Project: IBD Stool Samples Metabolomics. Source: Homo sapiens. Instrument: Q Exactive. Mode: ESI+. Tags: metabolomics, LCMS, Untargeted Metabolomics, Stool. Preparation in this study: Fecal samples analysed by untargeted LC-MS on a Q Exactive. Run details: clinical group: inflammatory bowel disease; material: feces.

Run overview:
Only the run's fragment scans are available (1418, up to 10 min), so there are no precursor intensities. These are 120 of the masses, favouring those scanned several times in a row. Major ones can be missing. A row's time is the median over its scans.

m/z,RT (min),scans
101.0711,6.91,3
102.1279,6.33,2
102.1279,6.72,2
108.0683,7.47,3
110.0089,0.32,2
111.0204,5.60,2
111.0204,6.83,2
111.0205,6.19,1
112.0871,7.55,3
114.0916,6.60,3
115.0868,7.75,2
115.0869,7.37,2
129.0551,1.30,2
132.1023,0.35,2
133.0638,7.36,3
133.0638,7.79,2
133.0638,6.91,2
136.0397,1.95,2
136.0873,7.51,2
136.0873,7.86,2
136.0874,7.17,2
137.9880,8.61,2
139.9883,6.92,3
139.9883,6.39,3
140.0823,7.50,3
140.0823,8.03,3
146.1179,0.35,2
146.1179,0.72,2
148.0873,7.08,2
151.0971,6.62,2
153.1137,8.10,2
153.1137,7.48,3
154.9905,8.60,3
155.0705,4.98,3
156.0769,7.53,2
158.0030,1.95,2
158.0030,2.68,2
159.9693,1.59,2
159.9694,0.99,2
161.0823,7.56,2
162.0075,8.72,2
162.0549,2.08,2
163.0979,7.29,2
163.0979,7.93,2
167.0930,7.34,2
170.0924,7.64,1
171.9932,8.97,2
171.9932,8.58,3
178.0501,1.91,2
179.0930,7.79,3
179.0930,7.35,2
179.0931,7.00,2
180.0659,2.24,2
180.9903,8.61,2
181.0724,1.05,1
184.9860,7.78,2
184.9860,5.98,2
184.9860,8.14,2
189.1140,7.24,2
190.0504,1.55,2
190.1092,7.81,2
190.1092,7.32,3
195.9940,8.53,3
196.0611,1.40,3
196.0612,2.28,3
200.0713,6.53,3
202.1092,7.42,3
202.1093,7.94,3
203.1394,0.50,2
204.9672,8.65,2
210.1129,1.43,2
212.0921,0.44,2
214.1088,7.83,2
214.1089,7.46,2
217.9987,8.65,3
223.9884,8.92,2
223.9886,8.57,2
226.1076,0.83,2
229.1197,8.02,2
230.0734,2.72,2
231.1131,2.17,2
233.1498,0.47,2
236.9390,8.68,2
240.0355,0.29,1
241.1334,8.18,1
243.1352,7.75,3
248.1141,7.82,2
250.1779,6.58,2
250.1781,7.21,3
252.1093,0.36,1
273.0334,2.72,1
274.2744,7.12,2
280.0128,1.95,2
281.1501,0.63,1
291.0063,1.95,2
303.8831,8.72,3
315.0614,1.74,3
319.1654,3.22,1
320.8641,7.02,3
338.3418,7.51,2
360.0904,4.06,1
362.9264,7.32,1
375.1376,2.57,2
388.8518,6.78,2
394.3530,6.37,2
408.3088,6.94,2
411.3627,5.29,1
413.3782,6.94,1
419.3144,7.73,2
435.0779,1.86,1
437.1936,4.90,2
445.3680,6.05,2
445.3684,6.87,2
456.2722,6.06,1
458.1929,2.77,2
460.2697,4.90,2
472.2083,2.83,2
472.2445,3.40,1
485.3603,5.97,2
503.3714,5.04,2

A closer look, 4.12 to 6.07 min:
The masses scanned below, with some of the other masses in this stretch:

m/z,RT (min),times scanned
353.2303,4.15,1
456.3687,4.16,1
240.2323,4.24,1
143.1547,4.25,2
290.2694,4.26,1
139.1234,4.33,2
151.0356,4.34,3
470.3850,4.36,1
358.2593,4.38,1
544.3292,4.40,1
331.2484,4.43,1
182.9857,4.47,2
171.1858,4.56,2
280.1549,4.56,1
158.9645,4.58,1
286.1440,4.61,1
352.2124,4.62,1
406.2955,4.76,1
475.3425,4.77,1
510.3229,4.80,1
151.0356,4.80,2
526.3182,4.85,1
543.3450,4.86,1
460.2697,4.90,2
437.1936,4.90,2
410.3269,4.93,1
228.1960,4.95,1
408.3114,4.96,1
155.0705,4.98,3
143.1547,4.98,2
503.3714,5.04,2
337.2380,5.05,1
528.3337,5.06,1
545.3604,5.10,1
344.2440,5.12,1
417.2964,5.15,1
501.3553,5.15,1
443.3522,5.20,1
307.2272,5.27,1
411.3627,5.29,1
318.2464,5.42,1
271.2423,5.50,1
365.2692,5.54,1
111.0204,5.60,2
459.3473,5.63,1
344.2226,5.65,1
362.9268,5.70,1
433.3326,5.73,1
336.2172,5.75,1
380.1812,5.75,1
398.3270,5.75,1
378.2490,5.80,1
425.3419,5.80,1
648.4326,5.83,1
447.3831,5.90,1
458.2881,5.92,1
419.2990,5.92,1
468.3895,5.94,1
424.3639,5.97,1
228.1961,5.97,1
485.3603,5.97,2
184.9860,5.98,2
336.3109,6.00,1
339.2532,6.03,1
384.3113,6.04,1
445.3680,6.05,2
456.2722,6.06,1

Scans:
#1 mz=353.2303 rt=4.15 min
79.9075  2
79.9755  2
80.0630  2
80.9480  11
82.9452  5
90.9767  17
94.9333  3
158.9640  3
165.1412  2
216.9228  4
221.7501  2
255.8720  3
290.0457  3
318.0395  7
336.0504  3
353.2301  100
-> Ion formula probably C18H34NaO5+. A better scan would help confirm this.

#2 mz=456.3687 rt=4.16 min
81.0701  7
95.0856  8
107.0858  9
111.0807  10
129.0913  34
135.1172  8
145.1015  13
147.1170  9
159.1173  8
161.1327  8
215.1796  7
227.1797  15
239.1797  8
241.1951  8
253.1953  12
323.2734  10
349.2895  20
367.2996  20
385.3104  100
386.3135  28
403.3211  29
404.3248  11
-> [M+NH4]+ of C26H46O5; a weak lead is CC(O)C(O)CCC(C)C1CCC2C3C(O)CC4CC(O)CCC4(C)C3CC(O)C12C or something close to it. Class: Steroids and steroid derivatives.
Chance of each structure for C26H46O5 [M+NH4]+: CC(O)C(O)CCC(C)C1CCC2C3C(O)CC4CC(O)CCC4(C)C3CC(O)C12C: 0.22; CC(CCC(O)CCO)C1CCC2C3C(O)CC4CC(O)CCC4(C)C3CC(O)C12C: 0.13; none of these: 0.65
Peak assignments: 403.3211 = C26H43O3+; 385.3104 = C26H41O2+; 367.2996 = C26H39O+; 323.2734 = C24H35+; 241.1951 = C18H25+; 239.1797 = C18H23+; 227.1797 = C17H23+; 215.1796 = C16H23+; 161.1327 = C12H17+; 159.1173 = C12H15+; 147.1170 = C11H15+; 145.1015 = C11H13+; 135.1172 = C10H15+; 129.0913 = C7H13O2+; 111.0807 = C7H11O+; 107.0858 = C8H11+; 95.0856 = C7H11+; 81.0701 = C6H9+

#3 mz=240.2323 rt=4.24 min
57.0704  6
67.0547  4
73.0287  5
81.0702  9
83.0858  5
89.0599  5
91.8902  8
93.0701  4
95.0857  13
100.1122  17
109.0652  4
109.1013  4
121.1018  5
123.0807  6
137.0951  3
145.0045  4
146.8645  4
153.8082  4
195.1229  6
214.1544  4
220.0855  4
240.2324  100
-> Ion formula probably C15H30NO+.
Peak assignments: 240.2324 = C15H30NO+ (precursor); 123.0807 = C8H11O+; 121.1018 = C9H13+; 109.1013 = C8H13+; 109.0652 = C7H9O+; 100.1122 = C6H14N+; 95.0857 = C7H11+; 93.0701 = C7H9+; 83.0858 = C6H11+; 81.0702 = C6H9+; 67.0547 = C5H7+; 57.0704 = C4H9+

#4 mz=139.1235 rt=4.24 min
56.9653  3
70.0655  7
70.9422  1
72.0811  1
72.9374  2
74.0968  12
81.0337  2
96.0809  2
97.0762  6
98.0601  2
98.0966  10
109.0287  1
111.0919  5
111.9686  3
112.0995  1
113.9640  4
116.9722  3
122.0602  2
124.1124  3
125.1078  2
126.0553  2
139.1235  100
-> Ion formula probably C8H15N2+. The call may need more than this one scan.
Peak assignments: 139.1235 = C8H15N2+ (precursor); 125.1078 = C7H13N2+; 111.0919 = C6H11N2+; 98.0966 = C6H12N+; 97.0762 = C5H9N2+; 96.0809 = C6H10N+; 74.0968 = C4H12N+; 72.0811 = C4H10N+; 70.0655 = C4H8N+

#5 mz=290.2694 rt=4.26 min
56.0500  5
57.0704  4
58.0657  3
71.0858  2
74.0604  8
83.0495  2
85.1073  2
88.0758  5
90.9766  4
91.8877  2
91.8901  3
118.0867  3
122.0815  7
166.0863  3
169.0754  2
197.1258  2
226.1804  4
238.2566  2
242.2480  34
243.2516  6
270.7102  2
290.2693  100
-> Likely formula C16H35NO3 ([M+H]+, ion C16H36NO3+). Class: Organonitrogen compounds.
Chance of each structure for C16H35NO3 [M+H]+: N,N-bis(2-hydroxyethyl)dodecan-1-amine oxide, CCCCCCCCCCCC[N+]([O-])(CCO)CCO: 0.49; none of these: 0.51
Peak assignments: 290.2693 = C16H36NO3+ (precursor); 242.2480 = C15H32NO+; 122.0815 = C4H12NO3+; 118.0867 = C5H12NO2+; 88.0758 = C4H10NO+; 83.0495 = C5H7O+; 74.0604 = C3H8NO+; 71.0858 = C5H11+; 58.0657 = C3H8N+; 57.0704 = C4H9+; 56.0500 = C3H6N+

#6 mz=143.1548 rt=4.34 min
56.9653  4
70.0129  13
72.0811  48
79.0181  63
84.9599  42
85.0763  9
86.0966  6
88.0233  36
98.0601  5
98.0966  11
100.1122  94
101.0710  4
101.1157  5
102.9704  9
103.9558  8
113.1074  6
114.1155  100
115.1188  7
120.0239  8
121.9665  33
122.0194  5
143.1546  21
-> Likely formula C8H18N2 ([M+H]+, ion C8H19N2+).
Peak assignments: 143.1546 = C8H19N2+ (precursor); 113.1074 = C6H13N2+; 100.1122 = C6H14N+; 98.0966 = C6H12N+; 86.0966 = C5H12N+; 85.0763 = C4H9N2+; 72.0811 = C4H10N+

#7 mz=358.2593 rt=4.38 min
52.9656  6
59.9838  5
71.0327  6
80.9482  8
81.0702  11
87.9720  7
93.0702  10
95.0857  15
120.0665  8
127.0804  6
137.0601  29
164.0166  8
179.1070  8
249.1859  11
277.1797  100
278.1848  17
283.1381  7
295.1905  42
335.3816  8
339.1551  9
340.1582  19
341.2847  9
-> Ion formula probably C19H36NO5+.
Peak assignments: 295.1905 = C17H27O4+; 277.1797 = C17H25O3+; 249.1859 = C16H25O2+; 179.1070 = C11H15O2+; 137.0601 = C8H9O2+; 120.0665 = C4H10NO3+; 95.0857 = C7H11+; 93.0702 = C7H9+; 81.0702 = C6H9+

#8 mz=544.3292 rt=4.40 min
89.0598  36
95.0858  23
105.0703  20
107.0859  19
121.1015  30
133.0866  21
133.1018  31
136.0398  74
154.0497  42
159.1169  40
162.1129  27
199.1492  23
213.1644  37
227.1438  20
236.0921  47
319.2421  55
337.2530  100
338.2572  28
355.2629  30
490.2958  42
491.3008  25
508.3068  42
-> Likely formula C31H45NO7 ([M+H]+, ion C31H46NO7+). Class: Steroids and steroid derivatives.
Chance of each structure for C31H45NO7 [M+H]+: CC(CCC(=O)Nc1ccc(O)c(C(=O)O)c1)C1CCC2C3C(O)CC4CC(O)CCC4(C)C3CC(O)C12C (in silico): 0.17; none of these: 0.83
Peak assignments: 508.3068 = C31H42NO5+; 491.3008 = C28H43O7+; 490.2958 = C31H40NO4+; 355.2629 = C24H35O2+; 337.2530 = C24H33O+; 319.2421 = C24H31+; 236.0921 = C12H14NO4+; 227.1438 = C16H19O+; 213.1644 = C16H21+; 199.1492 = C15H19+; 162.1129 = C7H16NO3+; 159.1169 = C12H15+; 154.0497 = C7H8NO3+; 136.0398 = C7H6NO2+; 133.1018 = C10H13+; 121.1015 = C9H13+; 107.0859 = C8H11+; 105.0703 = C8H9+; 95.0858 = C7H11+

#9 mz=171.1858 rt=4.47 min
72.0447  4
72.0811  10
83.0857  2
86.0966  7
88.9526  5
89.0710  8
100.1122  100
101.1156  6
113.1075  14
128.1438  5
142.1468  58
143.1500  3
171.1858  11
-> Likely formula C10H22N2 ([M+H]+, ion C10H23N2+).
Chance of each structure for C10H22N2 [M+H]+: N,N,N',N'-tetraethylethene-1,2-diamine, CCN(C=CN(CC)CC)CC: 0.17; none of these: 0.83
Peak assignments: 171.1858 = C10H23N2+ (precursor); 128.1438 = C8H18N+; 113.1075 = C6H13N2+; 100.1122 = C6H14N+; 86.0966 = C5H12N+; 72.0811 = C4H10N+

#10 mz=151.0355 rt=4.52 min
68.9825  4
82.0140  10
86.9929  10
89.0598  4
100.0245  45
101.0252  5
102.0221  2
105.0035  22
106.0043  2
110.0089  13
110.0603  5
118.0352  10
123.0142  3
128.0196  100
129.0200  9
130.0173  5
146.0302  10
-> Reads as magnesium adduct ion (MgC5H7N2O2+).

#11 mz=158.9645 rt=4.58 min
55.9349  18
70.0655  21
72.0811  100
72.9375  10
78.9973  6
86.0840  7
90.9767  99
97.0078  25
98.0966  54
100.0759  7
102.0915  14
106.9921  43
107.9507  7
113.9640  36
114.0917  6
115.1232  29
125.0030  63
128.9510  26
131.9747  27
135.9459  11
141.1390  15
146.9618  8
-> Unknown.

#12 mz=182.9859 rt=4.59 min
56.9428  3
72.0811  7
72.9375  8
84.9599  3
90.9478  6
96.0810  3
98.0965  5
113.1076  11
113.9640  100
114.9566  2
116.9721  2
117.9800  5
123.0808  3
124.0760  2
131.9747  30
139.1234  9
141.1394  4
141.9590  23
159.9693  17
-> Reads as inorganic or metal-containing ion.

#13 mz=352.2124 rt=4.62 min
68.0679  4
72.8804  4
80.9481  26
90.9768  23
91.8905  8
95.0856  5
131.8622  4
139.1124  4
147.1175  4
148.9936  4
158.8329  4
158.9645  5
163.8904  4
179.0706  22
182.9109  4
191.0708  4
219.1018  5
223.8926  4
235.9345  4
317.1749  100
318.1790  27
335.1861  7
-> Ion formula probably C19H30NO5+.
Peak assignments: 335.1861 = C19H27O5+; 317.1749 = C19H25O4+; 219.1018 = C13H15O3+; 179.0706 = C10H11O3+; 147.1175 = C11H15+; 139.1124 = C9H15O+; 95.0856 = C7H11+

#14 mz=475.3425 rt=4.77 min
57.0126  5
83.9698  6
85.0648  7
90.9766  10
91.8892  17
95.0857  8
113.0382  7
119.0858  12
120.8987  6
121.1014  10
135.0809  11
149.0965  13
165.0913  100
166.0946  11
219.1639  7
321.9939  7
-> Likely formula C29H46O5 ([M+H]+, ion C29H47O5+).
Peak assignments: 165.0913 = C10H13O2+; 149.0965 = C10H13O+; 135.0809 = C9H11O+; 121.1014 = C9H13+; 119.0858 = C9H11+; 113.0382 = C9H5+; 95.0857 = C7H11+; 85.0648 = C5H9O+

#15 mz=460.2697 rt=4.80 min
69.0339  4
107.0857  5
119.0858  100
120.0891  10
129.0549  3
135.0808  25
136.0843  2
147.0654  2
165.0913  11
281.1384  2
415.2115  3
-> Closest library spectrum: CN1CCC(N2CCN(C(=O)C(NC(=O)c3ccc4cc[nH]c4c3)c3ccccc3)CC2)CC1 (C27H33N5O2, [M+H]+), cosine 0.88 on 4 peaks; too weak to name it. Candidate ion formulas, none certain: C26H38NO6+ 0.88. Under C26H38NO6+: peaks explained: 165.0913 C10H13O2+, 135.0808 C9H11O+, 119.0858 C9H11+, 107.0857 C8H11+.

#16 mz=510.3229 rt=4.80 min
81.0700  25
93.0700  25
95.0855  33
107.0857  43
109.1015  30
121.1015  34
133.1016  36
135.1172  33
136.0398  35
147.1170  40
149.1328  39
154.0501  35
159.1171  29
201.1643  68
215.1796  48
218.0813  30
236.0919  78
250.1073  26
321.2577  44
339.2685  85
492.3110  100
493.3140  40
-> Ion formula probably C31H44NO5+.
Peak assignments: 492.3110 = C31H42NO4+; 339.2685 = C24H35O+; 321.2577 = C24H33+; 250.1073 = C13H16NO4+; 236.0919 = C12H14NO4+; 218.0813 = C12H12NO3+; 215.1796 = C16H23+; 201.1643 = C15H21+; 159.1171 = C12H15+; 154.0501 = C7H8NO3+; 149.1328 = C11H17+; 147.1170 = C11H15+; 136.0398 = C7H6NO2+; 135.1172 = C10H15+; 133.1016 = C10H13+; 121.1015 = C9H13+; 109.1015 = C8H13+; 107.0857 = C8H11+; 95.0855 = C7H11+; 93.0700 = C7H9+; 81.0700 = C6H9+

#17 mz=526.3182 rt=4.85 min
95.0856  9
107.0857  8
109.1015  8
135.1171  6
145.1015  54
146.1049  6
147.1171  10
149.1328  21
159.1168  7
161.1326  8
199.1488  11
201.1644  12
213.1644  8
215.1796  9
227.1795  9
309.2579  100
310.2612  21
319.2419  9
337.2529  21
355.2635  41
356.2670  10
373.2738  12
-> Ion formula probably C31H44NO6+. A better scan would help confirm this.
Peak assignments: 373.2738 = C24H37O3+; 355.2635 = C24H35O2+; 337.2529 = C24H33O+; 319.2419 = C24H31+; 309.2579 = C23H33+; 227.1795 = C17H23+; 215.1796 = C16H23+; 213.1644 = C16H21+; 201.1644 = C15H21+; 199.1488 = C15H19+; 161.1326 = C12H17+; 159.1168 = C12H15+; 149.1328 = C11H17+; 147.1171 = C11H15+; 145.1015 = C11H13+; 135.1171 = C10H15+; 109.1015 = C8H13+; 107.0857 = C8H11+; 95.0856 = C7H11+

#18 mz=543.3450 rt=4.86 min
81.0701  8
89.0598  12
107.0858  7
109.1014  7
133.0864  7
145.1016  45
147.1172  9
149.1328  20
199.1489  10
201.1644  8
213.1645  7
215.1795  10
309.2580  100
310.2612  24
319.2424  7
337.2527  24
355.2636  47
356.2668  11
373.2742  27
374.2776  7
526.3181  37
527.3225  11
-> Ion formula probably C31H47N2O6+.
Chance of each structure for C31H43NO6 [M+NH4]+: Cc1ccc(OC(=O)CCC(C)C2CCC3C4CCC5CC(O)CCC5(C)C4CC(=O)C23C)c([N+](=O)[O-])c1 (in silico): 0.06; CC(CCC(=O)Nc1ccc(O)c(C(=O)O)c1)C1CCC2C3CCC4CC(O)CCC4(C)C3CC(=O)C12C (in silico): 0.04; none of these: 0.90
Peak assignments: 526.3181 = C31H44NO6+; 373.2742 = C24H37O3+; 355.2636 = C24H35O2+; 337.2527 = C24H33O+; 319.2424 = C24H31+; 309.2580 = C23H33+; 215.1795 = C16H23+; 213.1645 = C16H21+; 201.1644 = C15H21+; 199.1489 = C15H19+; 149.1328 = C11H17+; 147.1172 = C11H15+; 145.1016 = C11H13+; 109.1014 = C8H13+; 107.0858 = C8H11+; 81.0701 = C6H9+

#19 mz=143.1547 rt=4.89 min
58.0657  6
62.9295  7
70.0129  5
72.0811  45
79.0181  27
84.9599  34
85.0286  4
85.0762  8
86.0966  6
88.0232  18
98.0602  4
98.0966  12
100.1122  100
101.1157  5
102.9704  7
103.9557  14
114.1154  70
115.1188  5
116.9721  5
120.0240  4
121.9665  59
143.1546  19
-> Likely formula C8H18N2 ([M+H]+, ion C8H19N2+).
Peak assignments: 143.1546 = C8H19N2+ (precursor); 100.1122 = C6H14N+; 98.0966 = C6H12N+; 86.0966 = C5H12N+; 85.0762 = C4H9N2+; 72.0811 = C4H10N+; 58.0657 = C3H8N+

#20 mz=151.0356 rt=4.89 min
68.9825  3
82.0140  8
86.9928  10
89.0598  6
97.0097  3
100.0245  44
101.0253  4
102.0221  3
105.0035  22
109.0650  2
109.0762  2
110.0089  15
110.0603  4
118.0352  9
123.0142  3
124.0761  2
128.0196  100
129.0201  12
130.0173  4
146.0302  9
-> Reads as magnesium adduct ion (MgC5H7N2O2+).

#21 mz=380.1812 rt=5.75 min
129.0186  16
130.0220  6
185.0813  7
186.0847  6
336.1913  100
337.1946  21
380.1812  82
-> Mass differences fit CO2 to 336.1913. Fragments with one fitting formula: 129.0186 C5H5O4+.

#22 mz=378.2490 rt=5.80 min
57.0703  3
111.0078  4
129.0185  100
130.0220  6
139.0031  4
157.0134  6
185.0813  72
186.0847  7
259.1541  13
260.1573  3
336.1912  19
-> [M+NH4]+ of C18H32O7; best candidate, uncertain: Tributyl citrate, CCCCOC(=O)CC(O)(CC(=O)OCCCC)C(=O)OCCCC. Class: Carboxylic acids and derivatives.
Chance of each structure for C18H32O7 [M+NH4]+: Tributyl citrate, CCCCOC(=O)CC(O)(CC(=O)OCCCC)C(=O)OCCCC: 0.70; tris(2-methylpropyl) 2-hydroxypropane-1,2,3-tricarboxylate, CC(C)COC(=O)CC(O)(CC(=O)OCC(C)C)C(=O)OCC(C)C: 0.05; dibutyl 2-(1-butylperoxyethenyl)-2-hydroxybutanedioate, C=C(OOCCCC)C(O)(CC(=O)OCCCC)C(=O)OCCCC: 0.03; none of these: 0.22
Peak assignments: 259.1541 = C13H23O5+; 185.0813 = C9H13O4+; 157.0134 = C6H5O5+; 129.0185 = C5H5O4+; 111.0078 = C5H3O3+

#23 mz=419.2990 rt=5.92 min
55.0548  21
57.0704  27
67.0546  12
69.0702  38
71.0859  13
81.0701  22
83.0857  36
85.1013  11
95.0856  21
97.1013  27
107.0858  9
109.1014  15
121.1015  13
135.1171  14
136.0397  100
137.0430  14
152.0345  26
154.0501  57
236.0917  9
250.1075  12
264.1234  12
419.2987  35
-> Likely formula C25H39NO4 ([M+H]+, ion C25H40NO4+). Class: Benzene and substituted derivatives. The selected precursor is its M+1 isotope peak.

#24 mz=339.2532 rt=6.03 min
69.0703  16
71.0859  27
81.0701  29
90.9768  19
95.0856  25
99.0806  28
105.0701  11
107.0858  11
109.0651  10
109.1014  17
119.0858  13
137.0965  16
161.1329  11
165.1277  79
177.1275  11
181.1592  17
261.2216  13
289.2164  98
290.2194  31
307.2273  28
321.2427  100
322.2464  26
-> The ion is C20H35O4+.
Peak assignments: 321.2427 = C20H33O3+; 307.2273 = C19H31O3+; 289.2164 = C19H29O2+; 261.2216 = C18H29O+; 181.1592 = C12H21O+; 177.1275 = C12H17O+; 165.1277 = C11H17O+; 161.1329 = C12H17+; 137.0965 = C9H13O+; 119.0858 = C9H11+; 109.1014 = C8H13+; 109.0651 = C7H9O+; 107.0858 = C8H11+; 105.0701 = C8H9+; 99.0806 = C6H11O+; 95.0856 = C7H11+; 81.0701 = C6H9+; 71.0859 = C5H11+; 69.0703 = C5H9+

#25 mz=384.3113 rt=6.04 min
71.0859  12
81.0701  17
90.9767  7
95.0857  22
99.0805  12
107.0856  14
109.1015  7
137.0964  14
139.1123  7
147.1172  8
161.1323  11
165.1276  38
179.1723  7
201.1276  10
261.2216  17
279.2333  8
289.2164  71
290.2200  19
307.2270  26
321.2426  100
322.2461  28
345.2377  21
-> Likely formula C22H38O4 ([M+NH4]+, ion C22H42NO4+).
Peak assignments: 321.2426 = C20H33O3+; 307.2270 = C19H31O3+; 289.2164 = C19H29O2+; 279.2333 = C18H31O2+; 201.1276 = C14H17O+; 165.1276 = C11H17O+; 161.1323 = C12H17+; 147.1172 = C11H15+; 139.1123 = C9H15O+; 137.0964 = C9H13O+; 109.1015 = C8H13+; 107.0856 = C8H11+; 99.0805 = C6H11O+; 95.0857 = C7H11+; 81.0701 = C6H9+; 71.0859 = C5H11+

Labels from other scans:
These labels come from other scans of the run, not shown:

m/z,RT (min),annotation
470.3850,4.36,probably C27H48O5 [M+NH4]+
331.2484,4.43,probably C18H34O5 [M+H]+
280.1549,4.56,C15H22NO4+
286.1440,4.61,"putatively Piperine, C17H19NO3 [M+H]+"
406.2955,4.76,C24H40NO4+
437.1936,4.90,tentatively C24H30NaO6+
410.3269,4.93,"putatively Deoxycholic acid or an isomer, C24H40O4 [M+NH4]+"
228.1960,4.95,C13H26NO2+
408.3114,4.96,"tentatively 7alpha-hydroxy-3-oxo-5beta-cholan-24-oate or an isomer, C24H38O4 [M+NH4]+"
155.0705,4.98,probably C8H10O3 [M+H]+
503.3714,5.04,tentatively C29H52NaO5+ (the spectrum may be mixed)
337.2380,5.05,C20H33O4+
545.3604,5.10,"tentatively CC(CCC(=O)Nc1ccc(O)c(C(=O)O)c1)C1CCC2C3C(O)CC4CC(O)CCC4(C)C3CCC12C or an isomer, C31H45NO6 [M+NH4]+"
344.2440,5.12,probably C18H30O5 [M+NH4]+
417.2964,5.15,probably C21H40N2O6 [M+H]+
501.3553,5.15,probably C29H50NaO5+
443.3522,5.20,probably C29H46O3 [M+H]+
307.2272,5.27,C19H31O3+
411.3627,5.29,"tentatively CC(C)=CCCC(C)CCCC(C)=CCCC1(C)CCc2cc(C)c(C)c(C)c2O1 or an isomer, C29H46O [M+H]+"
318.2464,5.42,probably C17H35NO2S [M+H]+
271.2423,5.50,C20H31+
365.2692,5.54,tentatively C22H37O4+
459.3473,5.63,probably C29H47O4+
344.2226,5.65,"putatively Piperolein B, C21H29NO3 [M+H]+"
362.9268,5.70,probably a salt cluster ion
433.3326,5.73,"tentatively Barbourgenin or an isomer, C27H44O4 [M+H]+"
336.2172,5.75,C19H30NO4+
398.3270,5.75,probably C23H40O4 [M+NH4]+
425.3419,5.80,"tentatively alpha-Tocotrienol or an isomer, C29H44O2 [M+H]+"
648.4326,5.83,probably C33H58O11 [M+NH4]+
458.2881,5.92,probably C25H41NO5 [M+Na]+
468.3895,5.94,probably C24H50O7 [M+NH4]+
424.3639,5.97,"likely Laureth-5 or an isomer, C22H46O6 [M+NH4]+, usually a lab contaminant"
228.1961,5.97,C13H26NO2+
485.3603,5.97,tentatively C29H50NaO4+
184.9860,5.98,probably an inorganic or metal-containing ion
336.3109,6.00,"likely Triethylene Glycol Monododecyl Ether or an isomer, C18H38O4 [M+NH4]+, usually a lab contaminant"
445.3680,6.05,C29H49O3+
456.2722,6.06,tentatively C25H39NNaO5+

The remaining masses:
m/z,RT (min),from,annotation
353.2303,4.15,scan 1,tentatively C18H34NaO5+
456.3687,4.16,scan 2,"tentatively CC(O)C(O)CCC(C)C1CCC2C3C(O)CC4CC(O)CCC4(C)C3CC(O)C12C or an isomer, C26H46O5 [M+NH4]+"
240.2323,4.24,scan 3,tentatively C15H30NO+
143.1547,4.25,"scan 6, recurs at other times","probably C8H18N2 [M+H]+ (perhaps background, or a peak's tail)"
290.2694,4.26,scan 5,probably C16H35NO3 [M+H]+
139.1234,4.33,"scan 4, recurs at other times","tentatively C8H15N2+ (perhaps background, or a peak's tail)"
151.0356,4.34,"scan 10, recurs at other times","probably a magnesium adduct ion (perhaps background, or a peak's tail)"
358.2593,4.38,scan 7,tentatively C19H36NO5+
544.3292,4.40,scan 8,probably C31H45NO7 [M+H]+
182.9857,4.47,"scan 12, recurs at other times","probably an inorganic or metal-containing ion (perhaps background, or a peak's tail)"
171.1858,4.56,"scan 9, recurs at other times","probably C10H22N2 [M+H]+ (perhaps background, or a peak's tail)"
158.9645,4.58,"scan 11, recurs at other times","unknown (perhaps background, or a peak's tail)"
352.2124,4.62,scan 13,tentatively C19H30NO5+
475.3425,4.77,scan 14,probably C29H46O5 [M+H]+
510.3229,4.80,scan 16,tentatively C31H44NO5+
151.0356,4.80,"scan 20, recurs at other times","probably a magnesium adduct ion (perhaps background, or a peak's tail)"
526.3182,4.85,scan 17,tentatively C31H44NO6+
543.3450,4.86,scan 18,tentatively C31H47N2O6+
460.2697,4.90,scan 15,unknown
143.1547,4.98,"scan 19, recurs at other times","probably C8H18N2 [M+H]+ (perhaps background, or a peak's tail)"
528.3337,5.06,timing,probably [M+H]+ of the molecule that gives 545.3604 (C31H45NO6)
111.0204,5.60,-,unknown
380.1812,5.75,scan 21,unknown
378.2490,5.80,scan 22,"tentatively Tributyl citrate, C18H32O7 [M+NH4]+, usually a lab contaminant"
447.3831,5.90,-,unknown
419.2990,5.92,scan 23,perhaps an isotope peak of C25H40NO4+
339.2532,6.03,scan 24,C20H35O4+
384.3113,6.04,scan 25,probably C22H38O4 [M+NH4]+

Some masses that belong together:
- At 5.10 min, 2 masses probably come from one molecule, tentatively CC(CCC(=O)Nc1ccc(O)c(C(=O)O)c1)C1CCC2C3C(O)CC4CC(O)CCC4(C)C3CCC12C or an isomer (C31H45NO6): 545.3604 [M+NH4]+ and 528.3337 [M+H]+.